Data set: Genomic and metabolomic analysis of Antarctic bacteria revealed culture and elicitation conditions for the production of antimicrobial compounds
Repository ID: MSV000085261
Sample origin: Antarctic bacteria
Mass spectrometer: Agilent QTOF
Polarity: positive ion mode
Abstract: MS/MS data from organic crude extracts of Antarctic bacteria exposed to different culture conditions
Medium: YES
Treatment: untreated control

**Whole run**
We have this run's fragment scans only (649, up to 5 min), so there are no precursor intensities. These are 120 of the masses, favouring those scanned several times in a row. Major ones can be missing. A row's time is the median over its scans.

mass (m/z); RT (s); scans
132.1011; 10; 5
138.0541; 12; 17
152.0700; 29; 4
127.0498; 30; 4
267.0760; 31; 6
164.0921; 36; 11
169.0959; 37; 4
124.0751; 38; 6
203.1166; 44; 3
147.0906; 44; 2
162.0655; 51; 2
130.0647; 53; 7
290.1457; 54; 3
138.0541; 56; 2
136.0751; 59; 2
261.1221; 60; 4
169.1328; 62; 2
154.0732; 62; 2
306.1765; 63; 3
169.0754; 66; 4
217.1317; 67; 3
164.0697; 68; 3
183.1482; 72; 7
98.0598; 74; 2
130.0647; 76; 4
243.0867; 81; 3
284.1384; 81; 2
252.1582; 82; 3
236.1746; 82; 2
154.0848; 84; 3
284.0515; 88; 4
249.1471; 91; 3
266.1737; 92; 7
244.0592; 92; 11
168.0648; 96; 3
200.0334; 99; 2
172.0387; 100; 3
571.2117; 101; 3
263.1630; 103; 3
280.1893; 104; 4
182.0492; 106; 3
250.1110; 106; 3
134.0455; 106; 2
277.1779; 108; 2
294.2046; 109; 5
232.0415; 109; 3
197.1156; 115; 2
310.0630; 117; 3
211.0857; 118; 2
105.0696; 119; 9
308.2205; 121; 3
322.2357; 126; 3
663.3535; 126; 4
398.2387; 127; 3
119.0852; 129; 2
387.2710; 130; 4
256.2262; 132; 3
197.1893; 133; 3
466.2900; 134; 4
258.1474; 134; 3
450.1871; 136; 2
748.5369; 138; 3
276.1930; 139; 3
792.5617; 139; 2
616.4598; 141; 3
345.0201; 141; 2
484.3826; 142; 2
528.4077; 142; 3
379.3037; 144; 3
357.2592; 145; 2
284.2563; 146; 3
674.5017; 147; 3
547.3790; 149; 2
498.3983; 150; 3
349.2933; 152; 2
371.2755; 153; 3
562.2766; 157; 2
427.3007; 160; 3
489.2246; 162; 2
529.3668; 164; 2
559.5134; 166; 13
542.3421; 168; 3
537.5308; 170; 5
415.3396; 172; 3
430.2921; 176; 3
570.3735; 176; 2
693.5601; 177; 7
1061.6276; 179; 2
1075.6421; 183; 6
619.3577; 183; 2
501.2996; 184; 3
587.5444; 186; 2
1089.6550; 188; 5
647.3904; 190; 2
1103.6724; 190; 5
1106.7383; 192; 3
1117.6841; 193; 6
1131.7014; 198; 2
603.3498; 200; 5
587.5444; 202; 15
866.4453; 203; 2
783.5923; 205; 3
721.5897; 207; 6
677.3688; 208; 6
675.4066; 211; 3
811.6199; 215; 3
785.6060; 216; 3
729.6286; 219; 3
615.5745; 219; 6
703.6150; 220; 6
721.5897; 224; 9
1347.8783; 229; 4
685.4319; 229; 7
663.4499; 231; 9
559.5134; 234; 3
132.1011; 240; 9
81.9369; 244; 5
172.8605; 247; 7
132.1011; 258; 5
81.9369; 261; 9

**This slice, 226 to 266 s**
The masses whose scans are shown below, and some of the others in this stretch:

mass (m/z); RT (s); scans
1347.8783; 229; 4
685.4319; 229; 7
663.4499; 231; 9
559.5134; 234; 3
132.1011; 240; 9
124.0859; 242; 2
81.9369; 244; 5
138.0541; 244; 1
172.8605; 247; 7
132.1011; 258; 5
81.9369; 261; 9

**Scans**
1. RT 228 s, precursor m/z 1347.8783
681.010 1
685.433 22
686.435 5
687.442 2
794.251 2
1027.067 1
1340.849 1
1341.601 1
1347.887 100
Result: The ion is C84H126NaO8P2+. This ion alone may not settle the call.

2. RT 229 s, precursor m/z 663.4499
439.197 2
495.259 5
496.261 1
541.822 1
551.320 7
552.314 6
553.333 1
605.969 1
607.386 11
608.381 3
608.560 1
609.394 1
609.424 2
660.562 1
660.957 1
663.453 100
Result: The ion is C42H64O4P+. A better scan would help confirm this.

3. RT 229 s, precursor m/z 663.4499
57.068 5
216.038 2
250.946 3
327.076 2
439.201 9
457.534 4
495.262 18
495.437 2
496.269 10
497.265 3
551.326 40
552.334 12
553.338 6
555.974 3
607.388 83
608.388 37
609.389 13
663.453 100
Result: [M+H]+ of C42H63O4P, probably Tris(2,4-di-tert-butylphenyl)phosphate, CC(C)(C)c1ccc(OP(=O)(Oc2ccc(C(C)(C)C)cc2C(C)(C)C)Oc2ccc(C(C)(C)C)cc2C(C)(C)C)c(C(C)(C)C)c1. Class: Organic phosphoric acids and derivatives.
Structure candidates for C42H63O4P [M+H]+, most likely first: Tris(2,4-di-tert-butylphenyl)phosphate, CC(C)(C)c1ccc(OP(=O)(Oc2ccc(C(C)(C)C)cc2C(C)(C)C)Oc2ccc(C(C)(C)C)cc2C(C)(C)C)c(C(C)(C)C)c1, p=0.87 | something else, p=0.13
Annotated peaks: 663.453: C42H64O4P+ (precursor) | 607.388: C38H56O4P+ (loss of C4H8) | 553.338: C34H50O4P+ (loss of C8H14) | 551.326: C34H48O4P+ (loss of C8H16) | 495.262: C30H40O4P+ (loss of C12H24) | 439.201: C26H32O4P+

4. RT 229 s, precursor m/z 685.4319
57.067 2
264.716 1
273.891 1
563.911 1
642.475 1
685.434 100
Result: Appears at about the same time as scan 3, and together they fit one molecule, C42H63O4P, as [M+H]+ there and [M+Na]+ here. The ion is then C42H63NaO4P+.

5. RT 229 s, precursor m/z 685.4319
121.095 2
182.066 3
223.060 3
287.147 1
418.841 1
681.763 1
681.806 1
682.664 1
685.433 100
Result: Appears at about the same time as scan 3, and together they fit one molecule, C42H63O4P, as [M+H]+ there and [M+Na]+ here. The ion is then C42H63NaO4P+.

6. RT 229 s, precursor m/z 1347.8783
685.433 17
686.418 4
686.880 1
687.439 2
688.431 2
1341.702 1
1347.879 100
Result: Appears at about the same time as scan 3, and together they fit one molecule, C42H63O4P, as [M+H]+ there and [2M+Na]+ here. The ion is then C84H126NaO8P2+.

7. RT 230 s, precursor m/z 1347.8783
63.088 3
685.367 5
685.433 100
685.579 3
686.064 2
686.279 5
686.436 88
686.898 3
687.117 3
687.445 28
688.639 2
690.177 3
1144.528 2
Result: Elutes with scan 3, and together they fit one molecule, C42H63O4P, as [M+H]+ there and [2M+Na]+ here. That would make the ion C84H126NaO8P2+.

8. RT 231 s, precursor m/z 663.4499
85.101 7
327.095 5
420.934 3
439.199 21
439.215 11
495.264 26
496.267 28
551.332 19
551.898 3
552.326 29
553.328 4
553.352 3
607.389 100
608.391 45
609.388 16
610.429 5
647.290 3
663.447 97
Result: Formula C42H63O4P, ion [M+H]+. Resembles Tris(2,4-di-tert-butylphenyl)phosphate (CC(C)(C)c1ccc(OP(=O)(Oc2ccc(C(C)(C)C)cc2C(C)(C)C)Oc2ccc(C(C)(C)C)cc2C(C)(C)C)c(C(C)(C)C)c1) but not peak for peak; possibly an isomer.
Annotated peaks: 663.447: C42H64O4P+ (precursor) | 607.389: C38H56O4P+ (loss of C4H8) | 551.332: C34H48O4P+ (loss of C8H16) | 495.264: C30H40O4P+ (loss of C12H24)

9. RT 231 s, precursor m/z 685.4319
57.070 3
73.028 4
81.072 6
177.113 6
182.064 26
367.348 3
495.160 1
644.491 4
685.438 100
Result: Elutes with scan 3, and the two masses fit one molecule, C42H63O4P, as [M+H]+ there and [M+Na]+ here. So this ion is probably C42H63NaO4P+.

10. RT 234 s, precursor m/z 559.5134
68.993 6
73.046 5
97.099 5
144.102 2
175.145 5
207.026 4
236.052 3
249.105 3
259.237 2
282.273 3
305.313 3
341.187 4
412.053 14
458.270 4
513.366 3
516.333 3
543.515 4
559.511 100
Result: The ion is C34H68N2NaO2+. This ion alone may not settle the call.

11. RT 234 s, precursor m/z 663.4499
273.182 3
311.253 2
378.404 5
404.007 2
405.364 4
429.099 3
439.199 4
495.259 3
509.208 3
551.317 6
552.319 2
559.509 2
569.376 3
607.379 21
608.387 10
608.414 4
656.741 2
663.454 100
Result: The ion is C42H64O4P+. A better scan would help confirm this.

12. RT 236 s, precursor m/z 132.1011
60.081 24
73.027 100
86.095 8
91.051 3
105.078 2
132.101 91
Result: The ion is C6H14NO2+.
Structure candidates for C6H14NO2 [M]+, most likely first: 2-formyloxyethyl(trimethyl)azanium, C[N+](C)(C)CCOC=O, p=0.46 | something else, p=0.54
Annotated peaks: 132.101: C6H14NO2+ (precursor) | 86.095: C5H12N+ (loss of CH2O2) | 73.027: C3H5O2+ (loss of C3H9N) | 60.081: C3H10N+ (loss of C3H4O2)

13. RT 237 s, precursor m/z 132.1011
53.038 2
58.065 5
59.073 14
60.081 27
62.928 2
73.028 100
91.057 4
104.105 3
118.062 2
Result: C6H14NO2+; most likely C6H13NO2 as [M+H]+. No structure assigned.
Annotated peaks: 73.028: C3H5O2+ (loss of C3H9N) | 60.081: C3H10N+ (loss of C3H4O2) | 58.065: C3H8N+ (loss of C3H6O2)

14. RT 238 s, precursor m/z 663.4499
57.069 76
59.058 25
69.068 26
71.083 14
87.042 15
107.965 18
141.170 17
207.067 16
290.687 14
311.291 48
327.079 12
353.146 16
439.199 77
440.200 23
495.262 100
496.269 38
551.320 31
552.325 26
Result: The ion is C42H64O4P+. Class: Organic phosphoric acids and derivatives.
Structure candidates for C42H63O4P [M+H]+, most likely first: Tris(2,4-di-tert-butylphenyl)phosphate, CC(C)(C)c1ccc(OP(=O)(Oc2ccc(C(C)(C)C)cc2C(C)(C)C)Oc2ccc(C(C)(C)C)cc2C(C)(C)C)c(C(C)(C)C)c1, p=0.08 | tris(2,6-ditert-butylphenyl) phosphate, CC(C)(C)c1cccc(C(C)(C)C)c1OP(=O)(Oc1c(C(C)(C)C)cccc1C(C)(C)C)Oc1c(C(C)(C)C)cccc1C(C)(C)C, p=0.05 | tris[2-(2,4,4-trimethylpentan-2-yl)phenyl] phosphate, CC(C)(C)CC(C)(C)c1ccccc1OP(=O)(Oc1ccccc1C(C)(C)CC(C)(C)C)Oc1ccccc1C(C)(C)CC(C)(C)C, p=0.05 | something else, p=0.82
Annotated peaks: 495.262: C30H40O4P+ (loss of C12H24) | 439.199: C26H32O4P+ | 69.068: C5H9+ | 57.069: C4H9+

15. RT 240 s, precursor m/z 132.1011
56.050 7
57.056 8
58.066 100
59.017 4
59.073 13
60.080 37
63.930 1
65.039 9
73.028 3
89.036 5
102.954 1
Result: The ion is C6H14NO2+.
Structure candidates for C6H13NO2 [M+H]+, most likely first: Beta-alanine betaine, C[N+](C)(C)CCC(=O)[O-], p=0.51 | something else, p=0.49
Annotated peaks: 65.039: C5H5+ | 60.080: C3H10N+ (loss of C3H4O2) | 58.066: C3H8N+ (loss of C3H6O2) | 56.050: C3H6N+ (loss of C3H8O2)

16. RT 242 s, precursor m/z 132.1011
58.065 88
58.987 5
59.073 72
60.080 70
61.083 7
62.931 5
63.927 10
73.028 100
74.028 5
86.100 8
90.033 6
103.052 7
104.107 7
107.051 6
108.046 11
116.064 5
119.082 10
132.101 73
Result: The ion is C6H14NO2+.
Structure candidates for C6H13NO2 [M+H]+, most likely first: Beta-alanine betaine, C[N+](C)(C)CCC(=O)[O-], p=0.52 | something else, p=0.48
Annotated peaks: 132.101: C6H14NO2+ (precursor) | 104.107: C5H14NO+ (loss of CO) | 73.028: C3H5O2+ (loss of C3H9N) | 60.080: C3H10N+ (loss of C3H4O2) | 58.065: C3H8N+ (loss of C3H6O2)

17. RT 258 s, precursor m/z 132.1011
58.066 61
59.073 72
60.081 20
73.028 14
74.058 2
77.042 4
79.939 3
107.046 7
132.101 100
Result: The ion is C6H14NO2+.
Structure candidates for C6H13NO2 [M+H]+, most likely first: Beta-alanine betaine, C[N+](C)(C)CCC(=O)[O-], p=0.53 | something else, p=0.47
Annotated peaks: 132.101: C6H14NO2+ (precursor) | 73.028: C3H5O2+ (loss of C3H9N) | 60.081: C3H10N+ (loss of C3H4O2) | 58.066: C3H8N+ (loss of C3H6O2)

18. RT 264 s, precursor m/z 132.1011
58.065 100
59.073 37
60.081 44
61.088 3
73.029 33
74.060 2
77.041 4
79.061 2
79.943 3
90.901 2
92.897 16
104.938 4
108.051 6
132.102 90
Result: The ion is C6H14NO2+.
Structure candidates for C6H13NO2 [M+H]+, most likely first: Beta-alanine betaine, C[N+](C)(C)CCC(=O)[O-], p=0.52 | something else, p=0.48
Annotated peaks: 132.102: C6H14NO2+ (precursor) | 73.029: C3H5O2+ (loss of C3H9N) | 60.081: C3H10N+ (loss of C3H4O2) | 58.065: C3H8N+ (loss of C3H6O2)

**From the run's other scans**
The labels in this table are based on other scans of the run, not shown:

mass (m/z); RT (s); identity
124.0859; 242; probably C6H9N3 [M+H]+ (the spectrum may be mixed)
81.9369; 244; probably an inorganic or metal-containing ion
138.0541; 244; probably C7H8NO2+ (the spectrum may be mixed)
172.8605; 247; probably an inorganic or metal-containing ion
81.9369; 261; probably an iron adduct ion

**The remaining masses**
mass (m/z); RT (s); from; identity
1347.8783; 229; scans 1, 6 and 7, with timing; probably [2M+Na]+ of the molecule that gives 663.4499 (likely Tris(2,4-di-tert-butylphenyl)phosphate), usually a lab contaminant
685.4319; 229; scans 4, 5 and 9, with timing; probably [M+Na]+ of the molecule that gives 663.4499 (likely Tris(2,4-di-tert-butylphenyl)phosphate), usually a lab contaminant
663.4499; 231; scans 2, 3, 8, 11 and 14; likely Tris(2,4-di-tert-butylphenyl)phosphate, C42H63O4P [M+H]+, usually a lab contaminant
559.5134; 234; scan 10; probably C34H68N2NaO2+
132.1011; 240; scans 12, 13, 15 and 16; probably C6H13NO2 [M+H]+
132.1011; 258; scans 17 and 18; C6H14NO2+

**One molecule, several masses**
- At 231 s, 3 masses probably come from one molecule, likely Tris(2,4-di-tert-butylphenyl)phosphate (C42H63O4P), usually a lab contaminant: 663.4499 [M+H]+, 685.4319 [M+Na]+ and 1347.8783 [2M+Na]+.